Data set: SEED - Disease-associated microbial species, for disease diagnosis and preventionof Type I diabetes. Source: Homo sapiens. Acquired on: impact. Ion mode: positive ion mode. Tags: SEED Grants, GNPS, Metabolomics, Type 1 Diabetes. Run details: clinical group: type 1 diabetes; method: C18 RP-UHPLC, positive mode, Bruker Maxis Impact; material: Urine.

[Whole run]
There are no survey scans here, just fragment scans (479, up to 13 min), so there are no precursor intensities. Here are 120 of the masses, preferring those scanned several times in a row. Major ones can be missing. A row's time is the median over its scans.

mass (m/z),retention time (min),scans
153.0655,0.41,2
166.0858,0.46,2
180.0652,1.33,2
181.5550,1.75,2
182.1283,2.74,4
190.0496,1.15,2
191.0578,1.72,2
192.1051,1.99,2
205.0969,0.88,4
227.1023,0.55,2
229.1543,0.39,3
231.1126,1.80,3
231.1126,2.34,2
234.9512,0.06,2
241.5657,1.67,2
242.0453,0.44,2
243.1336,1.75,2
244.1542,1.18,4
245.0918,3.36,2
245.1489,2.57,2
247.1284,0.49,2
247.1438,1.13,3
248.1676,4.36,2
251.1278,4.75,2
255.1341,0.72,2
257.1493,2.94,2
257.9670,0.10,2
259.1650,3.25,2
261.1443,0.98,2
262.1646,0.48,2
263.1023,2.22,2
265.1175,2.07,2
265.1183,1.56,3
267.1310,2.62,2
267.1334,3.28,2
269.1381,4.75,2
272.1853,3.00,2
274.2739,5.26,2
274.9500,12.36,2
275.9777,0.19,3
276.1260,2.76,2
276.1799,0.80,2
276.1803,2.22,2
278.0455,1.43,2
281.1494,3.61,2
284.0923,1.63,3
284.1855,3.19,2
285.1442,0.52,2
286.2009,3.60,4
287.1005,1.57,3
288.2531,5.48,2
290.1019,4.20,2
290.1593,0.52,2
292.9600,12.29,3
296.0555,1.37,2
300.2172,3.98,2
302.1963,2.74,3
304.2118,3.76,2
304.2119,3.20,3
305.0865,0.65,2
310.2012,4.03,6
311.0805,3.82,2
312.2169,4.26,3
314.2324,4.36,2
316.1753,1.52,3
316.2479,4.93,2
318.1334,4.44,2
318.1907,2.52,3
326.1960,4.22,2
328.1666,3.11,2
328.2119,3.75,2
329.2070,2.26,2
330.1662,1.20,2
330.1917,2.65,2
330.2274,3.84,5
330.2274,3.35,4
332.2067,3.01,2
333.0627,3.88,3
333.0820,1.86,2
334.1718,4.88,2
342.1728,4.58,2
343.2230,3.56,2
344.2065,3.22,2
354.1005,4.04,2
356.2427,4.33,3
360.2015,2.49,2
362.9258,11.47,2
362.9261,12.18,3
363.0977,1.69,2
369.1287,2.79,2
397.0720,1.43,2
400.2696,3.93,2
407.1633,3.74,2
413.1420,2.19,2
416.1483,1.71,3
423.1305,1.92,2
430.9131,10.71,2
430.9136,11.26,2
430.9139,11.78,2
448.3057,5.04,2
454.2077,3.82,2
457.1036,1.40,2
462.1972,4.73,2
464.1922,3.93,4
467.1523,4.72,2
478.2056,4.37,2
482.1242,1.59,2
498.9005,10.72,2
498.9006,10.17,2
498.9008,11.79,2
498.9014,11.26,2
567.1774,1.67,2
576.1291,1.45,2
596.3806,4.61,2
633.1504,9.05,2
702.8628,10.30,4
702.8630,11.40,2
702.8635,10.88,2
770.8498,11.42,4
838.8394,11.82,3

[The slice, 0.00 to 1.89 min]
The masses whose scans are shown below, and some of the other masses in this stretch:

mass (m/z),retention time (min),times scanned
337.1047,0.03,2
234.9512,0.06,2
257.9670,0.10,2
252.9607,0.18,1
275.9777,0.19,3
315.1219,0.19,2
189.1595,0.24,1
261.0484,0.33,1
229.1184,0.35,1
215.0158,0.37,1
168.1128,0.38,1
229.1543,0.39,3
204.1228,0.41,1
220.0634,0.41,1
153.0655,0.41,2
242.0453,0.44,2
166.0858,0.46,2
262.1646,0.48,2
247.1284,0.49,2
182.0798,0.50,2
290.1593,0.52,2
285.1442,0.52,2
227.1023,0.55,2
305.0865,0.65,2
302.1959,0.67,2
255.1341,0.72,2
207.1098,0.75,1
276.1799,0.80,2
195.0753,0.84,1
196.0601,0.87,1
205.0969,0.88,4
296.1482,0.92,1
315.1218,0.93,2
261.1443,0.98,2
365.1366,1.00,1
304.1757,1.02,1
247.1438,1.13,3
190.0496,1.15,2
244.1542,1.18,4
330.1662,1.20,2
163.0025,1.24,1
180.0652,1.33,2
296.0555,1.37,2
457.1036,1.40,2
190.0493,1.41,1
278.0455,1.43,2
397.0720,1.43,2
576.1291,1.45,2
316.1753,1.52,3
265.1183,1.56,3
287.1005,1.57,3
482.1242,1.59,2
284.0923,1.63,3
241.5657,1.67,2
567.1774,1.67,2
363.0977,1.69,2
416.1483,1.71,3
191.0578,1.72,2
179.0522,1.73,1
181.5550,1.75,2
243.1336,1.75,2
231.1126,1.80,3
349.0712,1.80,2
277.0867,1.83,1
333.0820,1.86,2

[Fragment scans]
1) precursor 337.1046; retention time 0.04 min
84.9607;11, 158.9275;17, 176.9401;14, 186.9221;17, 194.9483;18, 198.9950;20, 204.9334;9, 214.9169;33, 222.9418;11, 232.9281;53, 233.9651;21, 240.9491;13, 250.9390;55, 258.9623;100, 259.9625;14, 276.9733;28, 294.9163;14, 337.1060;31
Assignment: Ion formula probably C18H18NaO5+. Another ion of the same compound would help confirm this. Some main peaks are unassigned, so the spectrum may be mixed.

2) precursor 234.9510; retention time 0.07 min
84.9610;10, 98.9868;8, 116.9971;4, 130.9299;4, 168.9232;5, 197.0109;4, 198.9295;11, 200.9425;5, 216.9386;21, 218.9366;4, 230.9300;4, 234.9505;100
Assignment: Reads as inorganic or metal-containing ion.

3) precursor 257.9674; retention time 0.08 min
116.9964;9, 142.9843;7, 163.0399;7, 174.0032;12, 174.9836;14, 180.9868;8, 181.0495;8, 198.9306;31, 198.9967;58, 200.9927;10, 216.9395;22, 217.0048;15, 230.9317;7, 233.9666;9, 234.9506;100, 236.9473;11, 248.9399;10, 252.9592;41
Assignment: Reads as inorganic or metal-containing ion.

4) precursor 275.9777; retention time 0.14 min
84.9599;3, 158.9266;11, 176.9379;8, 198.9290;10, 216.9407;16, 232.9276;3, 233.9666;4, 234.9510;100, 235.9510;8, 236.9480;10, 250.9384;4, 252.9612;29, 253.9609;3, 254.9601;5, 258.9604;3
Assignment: Reads as inorganic or metal-containing ion.

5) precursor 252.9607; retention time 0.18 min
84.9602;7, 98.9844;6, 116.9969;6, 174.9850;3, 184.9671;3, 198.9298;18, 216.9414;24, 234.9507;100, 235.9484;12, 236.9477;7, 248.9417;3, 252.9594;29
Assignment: Reads as inorganic or metal-containing ion.

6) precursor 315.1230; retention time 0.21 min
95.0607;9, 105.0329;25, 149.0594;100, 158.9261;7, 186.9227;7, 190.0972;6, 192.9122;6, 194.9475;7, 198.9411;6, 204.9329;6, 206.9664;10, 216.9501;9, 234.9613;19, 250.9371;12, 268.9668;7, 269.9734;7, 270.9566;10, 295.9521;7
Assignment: Tentatively Diethylene glycol dibenzoate, O=C(OCCOCCOC(=O)c1ccccc1)c1ccccc1 or a related isomer (C18H18O5, [M+H]+).
Peak formulas, by exact mass: 149.0594: C9H9O2+ loss of C9H10O3; 105.0329: C7H5O+
Ranked candidates for C18H18O5 [M+H]+: Diethylene glycol dibenzoate, O=C(OCCOCCOC(=O)c1ccccc1)c1ccccc1, p=0.45; not listed, p=0.55

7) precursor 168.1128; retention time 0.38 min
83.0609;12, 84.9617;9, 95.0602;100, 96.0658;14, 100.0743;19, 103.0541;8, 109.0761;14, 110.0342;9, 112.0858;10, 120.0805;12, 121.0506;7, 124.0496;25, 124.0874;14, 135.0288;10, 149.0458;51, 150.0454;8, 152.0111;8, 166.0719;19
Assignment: Ion formula probably C8H14N3O+.
Peak formulas, by exact mass: 124.0874: C6H10N3+ loss of C2H4O; 124.0496: C5H6N3O+ loss of C3H8; 112.0858: C5H10N3+ loss of C3H4O; 110.0342: C4H4N3O+ loss of C4H10; 109.0761: C6H9N2+ loss of C2H5NO; 95.0602: C5H7N2+ loss of C3H7NO; 83.0609: C4H7N2+ loss of C4H7NO

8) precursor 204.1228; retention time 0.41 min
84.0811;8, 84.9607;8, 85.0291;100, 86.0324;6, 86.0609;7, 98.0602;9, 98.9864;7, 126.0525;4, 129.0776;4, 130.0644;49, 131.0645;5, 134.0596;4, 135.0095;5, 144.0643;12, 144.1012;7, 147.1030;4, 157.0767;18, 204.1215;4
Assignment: Ion formula C9H18NO4+; adduct and structure open. This scan alone may not settle the call.
Peak formulas, by exact mass: 204.1215: precursor; 144.1012: C7H14NO2+ loss of C2H4O2; 144.0643: C6H10NO3+ loss of C3H8O; 134.0596: C8H8NO+; 98.0602: C5H8NO+ loss of C4H10O3; 86.0609: C4H8NO+ loss of C5H10O3; 85.0291: C4H5O2+ loss of C5H13NO2; 84.0811: C5H10N+ loss of C4H8O4

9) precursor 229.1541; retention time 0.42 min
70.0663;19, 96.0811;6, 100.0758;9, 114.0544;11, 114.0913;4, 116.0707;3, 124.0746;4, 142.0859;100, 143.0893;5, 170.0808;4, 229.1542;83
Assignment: [M]+ of C11H21N2O3; best candidate, uncertain: Tmap, CC(C(=O)N1CCCC1C(=O)[O-])[N+](C)(C)C.
Peak formulas, by exact mass: 229.1542: precursor; 142.0859: C7H12NO2+ loss of C4H9NO; 124.0746: C7H10NO+ loss of C4H11NO2; 114.0913: C6H12NO+ loss of C5H9NO2; 114.0544: C5H8NO2+ loss of C6H13NO; 100.0758: C5H10NO+ loss of C6H11NO2; 96.0811: C6H10N+ loss of C5H11NO3
Ranked candidates: Tmap, CC(C(=O)N1CCCC1C(=O)[O-])[N+](C)(C)C as [M]+, p=0.68; C[N+](C)(C)CCC(=O)N1CCCC1C(=O)O as [M]+ (in silico), p=0.03; not listed, p=0.29

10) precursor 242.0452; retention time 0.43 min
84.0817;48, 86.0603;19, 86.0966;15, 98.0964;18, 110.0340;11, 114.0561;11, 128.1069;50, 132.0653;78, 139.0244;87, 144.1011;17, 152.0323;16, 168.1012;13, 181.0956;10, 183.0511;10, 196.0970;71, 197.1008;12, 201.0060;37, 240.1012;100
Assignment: Ion formula C8H13NNaO4S+; adduct and structure open. Another ion of the same compound would help confirm this.

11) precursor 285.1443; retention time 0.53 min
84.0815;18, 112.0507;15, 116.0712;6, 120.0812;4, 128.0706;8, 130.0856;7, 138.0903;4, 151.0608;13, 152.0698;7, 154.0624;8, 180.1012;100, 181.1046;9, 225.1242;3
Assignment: [M+H]+ of C13H20N2O5, probably Palythene, CC=CNC1=C(OC)C(=NCC(=O)O)CC(O)(CO)C1. This scan alone may not settle the call.
Peak formulas, by exact mass: 180.1012: C10H14NO2+ loss of C3H7NO3; 152.0698: C8H10NO2+ loss of C5H11NO3; 151.0608: C5H11O5+ loss of C8H10N2; 138.0903: C8H12NO+ loss of C5H9NO4; 130.0856: C6H12NO2+ loss of C7H9NO3; 128.0706: C6H10NO2+ loss of C7H11NO3; 116.0712: C5H10NO2+ loss of C8H11NO3; 84.0815: C5H10N+
Ranked candidates for C13H20N2O5 [M+H]+: Palythene, CC=CNC1=C(OC)C(=NCC(=O)O)CC(O)(CO)C1, p=0.72; not listed, p=0.28

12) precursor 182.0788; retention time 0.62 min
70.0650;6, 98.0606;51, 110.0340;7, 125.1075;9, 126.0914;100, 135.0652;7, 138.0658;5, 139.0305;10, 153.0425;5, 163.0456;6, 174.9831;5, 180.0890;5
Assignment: Ion C7H13NNaO3+, likely [M+Na]+ of C7H13NO3; structure open. Another ion of the same compound would help confirm this.
Peak formulas, by exact mass: 98.0606: C5H8NO+ loss of C2H5NaO2; 70.0650: C4H8N+ loss of C3H5NaO3

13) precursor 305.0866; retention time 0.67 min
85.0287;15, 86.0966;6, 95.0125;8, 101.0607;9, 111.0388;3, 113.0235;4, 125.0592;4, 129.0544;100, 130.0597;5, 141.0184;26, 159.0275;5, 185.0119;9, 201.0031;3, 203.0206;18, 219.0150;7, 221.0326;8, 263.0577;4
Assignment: Ion formula probably C12H17O9+. This scan alone may not settle the call.
Peak formulas, by exact mass: 141.0184: C6H5O4+ loss of C6H12O5; 129.0544: C6H9O3+ loss of C6H8O6; 125.0592: C7H9O2+ loss of C5H8O7; 113.0235: C5H5O3+ loss of C7H12O6; 95.0125: C5H3O2+; 85.0287: C4H5O2+

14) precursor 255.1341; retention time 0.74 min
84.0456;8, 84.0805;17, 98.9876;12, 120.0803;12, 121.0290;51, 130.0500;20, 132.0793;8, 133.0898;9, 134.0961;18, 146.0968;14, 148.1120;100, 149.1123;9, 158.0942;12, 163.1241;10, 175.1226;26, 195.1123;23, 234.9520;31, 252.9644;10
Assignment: Ion C12H19N2O4+, likely [M+H]+ of C12H18N2O4; structure open.
Peak formulas, by exact mass: 195.1123: C10H15N2O2+ loss of C2H4O2; 175.1226: C11H15N2+ loss of CH4O4; 148.1120: C10H14N+ loss of C2H5NO4; 146.0968: C10H12N+ loss of C2H7NO4; 134.0961: C9H12N+ loss of C3H7NO4; 130.0500: C5H8NO3+ loss of C7H11NO; 121.0290: C7H5O2+ loss of C5H14N2O2; 120.0803: C8H10N+ loss of C4H9NO4; 84.0805: C5H10N+ loss of C7H9NO4
Ranked candidates for C12H18N2O4 [M+H]+: pyrraline, NC(CCCCn1c(C=O)ccc1CO)C(=O)O, p=0.10; not listed, p=0.90

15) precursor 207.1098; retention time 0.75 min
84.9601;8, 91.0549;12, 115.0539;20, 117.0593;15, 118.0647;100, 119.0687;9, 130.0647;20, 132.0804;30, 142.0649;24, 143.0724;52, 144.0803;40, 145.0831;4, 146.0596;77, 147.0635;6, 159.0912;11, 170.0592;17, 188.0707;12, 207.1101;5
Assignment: Ion formula C9H16N2NaO2+; adduct and structure open. Another ion of the same compound would help confirm this. Some main peaks are unassigned, so the spectrum may be mixed.

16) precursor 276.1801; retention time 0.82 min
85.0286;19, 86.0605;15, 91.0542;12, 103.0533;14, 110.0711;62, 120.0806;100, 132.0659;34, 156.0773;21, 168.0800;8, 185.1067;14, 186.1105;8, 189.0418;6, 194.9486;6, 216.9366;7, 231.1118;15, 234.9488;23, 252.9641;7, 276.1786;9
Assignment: Likely the lipid CAR 6:0;O (C13H25NO5, [M+H]+).
Peak formulas, by exact mass: 276.1786: precursor; 132.0659: C5H10NO3+ loss of C8H16O2; 120.0806: C8H10N+; 103.0533: C8H7+; 91.0542: C7H7+; 86.0605: C4H8NO+ loss of C9H18O4; 85.0286: C4H5O2+ loss of C9H21NO3

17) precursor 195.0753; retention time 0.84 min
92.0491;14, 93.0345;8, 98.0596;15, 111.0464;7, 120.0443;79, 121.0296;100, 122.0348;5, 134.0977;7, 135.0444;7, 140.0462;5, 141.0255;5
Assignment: Ion formula C9H11N2O3+; adduct and structure open. This scan alone may not settle the call.
Peak formulas, by exact mass: 135.0444: C8H7O2+ loss of CH4N2O; 120.0443: C7H6NO+ loss of C2H5NO2; 98.0596: C5H8NO+ loss of C4H3NO2; 92.0491: C6H6N+ loss of C3H5NO3

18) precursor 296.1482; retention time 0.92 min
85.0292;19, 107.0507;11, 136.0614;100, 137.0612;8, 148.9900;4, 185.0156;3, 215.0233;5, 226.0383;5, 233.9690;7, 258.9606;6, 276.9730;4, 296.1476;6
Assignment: Ion formula probably C15H22NO5+. This scan alone may not settle the call.

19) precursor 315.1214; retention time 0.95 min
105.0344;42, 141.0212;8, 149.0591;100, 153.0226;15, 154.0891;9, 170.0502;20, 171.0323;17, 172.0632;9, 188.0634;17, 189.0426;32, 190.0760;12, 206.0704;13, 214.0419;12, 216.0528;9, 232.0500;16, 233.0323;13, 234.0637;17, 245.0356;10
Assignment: Ion formula probably C18H19O5+. This scan alone may not settle the call.

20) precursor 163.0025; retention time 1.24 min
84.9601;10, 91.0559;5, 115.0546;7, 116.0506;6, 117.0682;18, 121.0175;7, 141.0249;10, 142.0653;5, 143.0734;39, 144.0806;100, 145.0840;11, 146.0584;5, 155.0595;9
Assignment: Formula: undetermined. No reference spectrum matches.

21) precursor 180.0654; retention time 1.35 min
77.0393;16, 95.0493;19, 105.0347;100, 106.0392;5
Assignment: Ion formula C9H10NO3+; adduct and structure open. This scan alone may not settle the call.

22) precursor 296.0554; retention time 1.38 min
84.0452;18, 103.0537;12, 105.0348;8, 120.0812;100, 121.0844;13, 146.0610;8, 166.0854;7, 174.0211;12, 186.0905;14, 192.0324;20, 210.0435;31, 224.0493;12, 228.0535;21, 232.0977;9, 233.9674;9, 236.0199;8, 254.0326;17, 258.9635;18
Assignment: Probably not a sample metabolite as such: calcium adduct ion, CaC10H14N3O5+.

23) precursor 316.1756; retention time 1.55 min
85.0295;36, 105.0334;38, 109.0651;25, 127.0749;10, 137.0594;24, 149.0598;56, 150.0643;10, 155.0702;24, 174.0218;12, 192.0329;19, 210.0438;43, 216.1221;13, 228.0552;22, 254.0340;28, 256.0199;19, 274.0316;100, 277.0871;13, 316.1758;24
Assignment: Ion formula C15H26NO6+; adduct and structure open. This scan alone may not settle the call. Some main peaks are unassigned, so the spectrum may be mixed.

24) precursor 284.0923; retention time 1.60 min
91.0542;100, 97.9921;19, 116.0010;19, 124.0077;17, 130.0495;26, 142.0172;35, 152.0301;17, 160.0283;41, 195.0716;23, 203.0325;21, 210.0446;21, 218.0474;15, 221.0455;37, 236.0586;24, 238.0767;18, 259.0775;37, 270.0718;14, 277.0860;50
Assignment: Small ions: 130.0495 C5H8NO3+, 91.0542 C7H7+. Possible markers: 91.0542 (benzyl or tropylium). Formula: undetermined. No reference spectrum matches.

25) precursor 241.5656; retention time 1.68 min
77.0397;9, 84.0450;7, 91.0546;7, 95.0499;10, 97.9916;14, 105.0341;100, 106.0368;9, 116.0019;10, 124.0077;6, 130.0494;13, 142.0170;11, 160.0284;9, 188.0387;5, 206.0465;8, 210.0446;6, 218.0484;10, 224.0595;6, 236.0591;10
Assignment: Formula: undetermined. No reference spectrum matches.

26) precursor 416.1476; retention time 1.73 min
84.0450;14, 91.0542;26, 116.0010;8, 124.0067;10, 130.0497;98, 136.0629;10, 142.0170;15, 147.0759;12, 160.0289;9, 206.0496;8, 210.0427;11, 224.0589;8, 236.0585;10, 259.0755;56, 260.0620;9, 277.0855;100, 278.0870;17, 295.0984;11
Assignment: Small ions: 147.0759 C5H11N2O3+, 130.0497 C5H8NO3+, 91.0542 C7H7+, 84.0450 C4H6NO+. Possible markers: 91.0542 (benzyl or tropylium). Formula: undetermined. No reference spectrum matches.

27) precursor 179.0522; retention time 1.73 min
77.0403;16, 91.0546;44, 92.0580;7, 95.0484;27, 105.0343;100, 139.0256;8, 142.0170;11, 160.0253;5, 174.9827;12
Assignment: Ranked ion formulas (unconfirmed): C10H11OS+, score 0.56. Top candidate: [M+H]+ of C10H10OS. Under C10H11OS+: peaks explained: 105.0343 C7H5O+, 95.0484 C6H7O+, 91.0546 C7H7+. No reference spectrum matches.

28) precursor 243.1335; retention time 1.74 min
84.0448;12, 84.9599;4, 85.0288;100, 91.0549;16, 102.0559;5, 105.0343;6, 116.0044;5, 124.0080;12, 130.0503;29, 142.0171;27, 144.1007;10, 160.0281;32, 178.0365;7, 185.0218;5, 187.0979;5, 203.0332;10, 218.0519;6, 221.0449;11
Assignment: Ion formula probably C11H19N2O4+.
Peak formulas, by exact mass: 144.1007: C7H14NO2+ loss of C4H5NO2; 130.0503: C5H8NO3+ loss of C6H11NO; 105.0343: C7H5O+; 91.0549: C7H7+ loss of C4H12N2O4; 85.0288: C4H5O2+ loss of C7H14N2O2; 84.0448: C4H6NO+ loss of C7H13NO3
Ranked candidates for C11H18N2O4 [M+H]+: 5-amino-2-(hex-2-enoylamino)-5-oxopentanoic acid, CCCC=CC(=O)NC(CCC(N)=O)C(=O)O (in silico), p=0.11; not listed, p=0.89

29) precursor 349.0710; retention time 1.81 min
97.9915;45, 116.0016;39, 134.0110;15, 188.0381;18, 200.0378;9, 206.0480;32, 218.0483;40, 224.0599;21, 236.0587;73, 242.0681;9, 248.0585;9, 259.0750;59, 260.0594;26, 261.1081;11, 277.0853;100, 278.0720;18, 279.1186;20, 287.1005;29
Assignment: Formula: undetermined. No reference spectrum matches.

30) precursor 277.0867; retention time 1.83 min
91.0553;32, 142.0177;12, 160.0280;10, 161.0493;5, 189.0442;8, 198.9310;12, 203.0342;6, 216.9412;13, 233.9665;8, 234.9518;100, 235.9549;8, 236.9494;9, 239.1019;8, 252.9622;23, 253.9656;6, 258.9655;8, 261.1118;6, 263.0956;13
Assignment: Reads as inorganic or metal-containing ion.

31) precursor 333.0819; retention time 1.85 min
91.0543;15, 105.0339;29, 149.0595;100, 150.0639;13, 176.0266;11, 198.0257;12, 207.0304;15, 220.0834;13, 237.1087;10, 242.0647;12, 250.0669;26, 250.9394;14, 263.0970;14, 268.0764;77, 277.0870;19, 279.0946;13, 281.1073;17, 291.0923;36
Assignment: Probably not a sample metabolite as such: calcium adduct ion, CaC14H19N3O2S+.

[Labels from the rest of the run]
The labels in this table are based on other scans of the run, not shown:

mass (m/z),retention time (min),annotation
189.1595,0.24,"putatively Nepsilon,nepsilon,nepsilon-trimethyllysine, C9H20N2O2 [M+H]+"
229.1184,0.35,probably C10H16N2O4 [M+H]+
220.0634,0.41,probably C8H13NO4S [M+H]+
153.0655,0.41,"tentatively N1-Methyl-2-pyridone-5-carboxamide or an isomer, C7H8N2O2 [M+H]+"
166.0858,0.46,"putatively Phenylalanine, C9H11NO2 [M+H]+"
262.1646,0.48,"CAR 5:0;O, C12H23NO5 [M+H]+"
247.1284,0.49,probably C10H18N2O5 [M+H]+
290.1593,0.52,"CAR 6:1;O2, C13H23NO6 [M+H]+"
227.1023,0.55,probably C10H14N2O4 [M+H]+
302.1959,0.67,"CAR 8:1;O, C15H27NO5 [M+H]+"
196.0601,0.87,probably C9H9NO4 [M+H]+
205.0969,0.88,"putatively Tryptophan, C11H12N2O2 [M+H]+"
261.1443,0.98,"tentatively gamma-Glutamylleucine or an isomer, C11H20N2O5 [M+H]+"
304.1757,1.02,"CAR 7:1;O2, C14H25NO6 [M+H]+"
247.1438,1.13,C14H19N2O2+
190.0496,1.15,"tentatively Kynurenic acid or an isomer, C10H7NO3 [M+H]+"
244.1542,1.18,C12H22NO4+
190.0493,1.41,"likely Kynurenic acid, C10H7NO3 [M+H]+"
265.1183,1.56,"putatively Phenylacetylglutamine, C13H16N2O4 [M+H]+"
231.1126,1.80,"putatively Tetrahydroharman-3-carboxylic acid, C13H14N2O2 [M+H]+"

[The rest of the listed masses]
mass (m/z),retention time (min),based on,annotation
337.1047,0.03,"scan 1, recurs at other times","tentatively C18H18NaO5+ (the spectrum may be mixed) (perhaps background, or a peak's tail)"
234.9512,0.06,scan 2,probably an inorganic or metal-containing ion
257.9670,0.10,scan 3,probably an inorganic or metal-containing ion
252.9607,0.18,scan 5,probably an inorganic or metal-containing ion
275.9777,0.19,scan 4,probably an inorganic or metal-containing ion
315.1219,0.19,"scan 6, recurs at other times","tentatively Diethylene glycol dibenzoate or an isomer, C18H18O5 [M+H]+, usually a lab contaminant (perhaps background, or a peak's tail)"
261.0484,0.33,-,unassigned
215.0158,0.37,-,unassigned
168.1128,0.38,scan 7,tentatively C8H14N3O+
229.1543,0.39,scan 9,"tentatively Tmap, C11H21N2O3 [M]+"
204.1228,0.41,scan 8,probably C9H18NO4+
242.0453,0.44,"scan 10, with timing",probably [M+Na]+ of the molecule that gives 220.0634 (C8H13NO4S)
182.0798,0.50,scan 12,probably C7H13NO3 [M+Na]+
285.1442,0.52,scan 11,"likely Palythene, C13H20N2O5 [M+H]+"
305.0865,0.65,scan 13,tentatively C12H17O9+
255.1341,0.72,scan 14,probably C12H18N2O4 [M+H]+
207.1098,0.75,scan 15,probably C9H16N2NaO2+ (the spectrum may be mixed)
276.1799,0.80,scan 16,"likely CAR 6:0;O, C13H25NO5 [M+H]+"
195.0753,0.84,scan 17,probably C9H11N2O3+
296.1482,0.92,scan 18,tentatively C15H22NO5+
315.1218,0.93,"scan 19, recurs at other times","tentatively C18H19O5+ (perhaps background, or a peak's tail)"
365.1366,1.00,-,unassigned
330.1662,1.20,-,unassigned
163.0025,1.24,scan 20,unassigned
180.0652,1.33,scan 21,probably C9H10NO3+
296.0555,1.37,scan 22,probably a calcium adduct ion
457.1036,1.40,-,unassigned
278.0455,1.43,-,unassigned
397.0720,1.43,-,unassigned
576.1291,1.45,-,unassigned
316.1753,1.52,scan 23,probably C15H26NO6+ (the spectrum may be mixed)
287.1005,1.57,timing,probably [M+Na]+ of the molecule that gives 265.1183 (putatively Phenylacetylglutamine)
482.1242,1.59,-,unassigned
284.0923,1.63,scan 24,unassigned
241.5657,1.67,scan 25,unassigned
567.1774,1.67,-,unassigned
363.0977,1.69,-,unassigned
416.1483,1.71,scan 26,unassigned
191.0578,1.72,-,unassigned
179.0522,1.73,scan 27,unassigned
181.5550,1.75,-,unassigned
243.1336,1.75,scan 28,tentatively C11H19N2O4+
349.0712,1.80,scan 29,unassigned
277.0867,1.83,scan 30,probably an inorganic or metal-containing ion
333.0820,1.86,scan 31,probably a calcium adduct ion

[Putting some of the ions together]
- At 0.41 min, 2 masses probably come from one molecule, C8H13NO4S: 220.0634 [M+H]+ and 242.0453 [M+Na]+.
- At 1.56 min, 2 masses probably come from one molecule, putatively Phenylacetylglutamine (C13H16N2O4): 265.1183 [M+H]+ and 287.1005 [M+Na]+.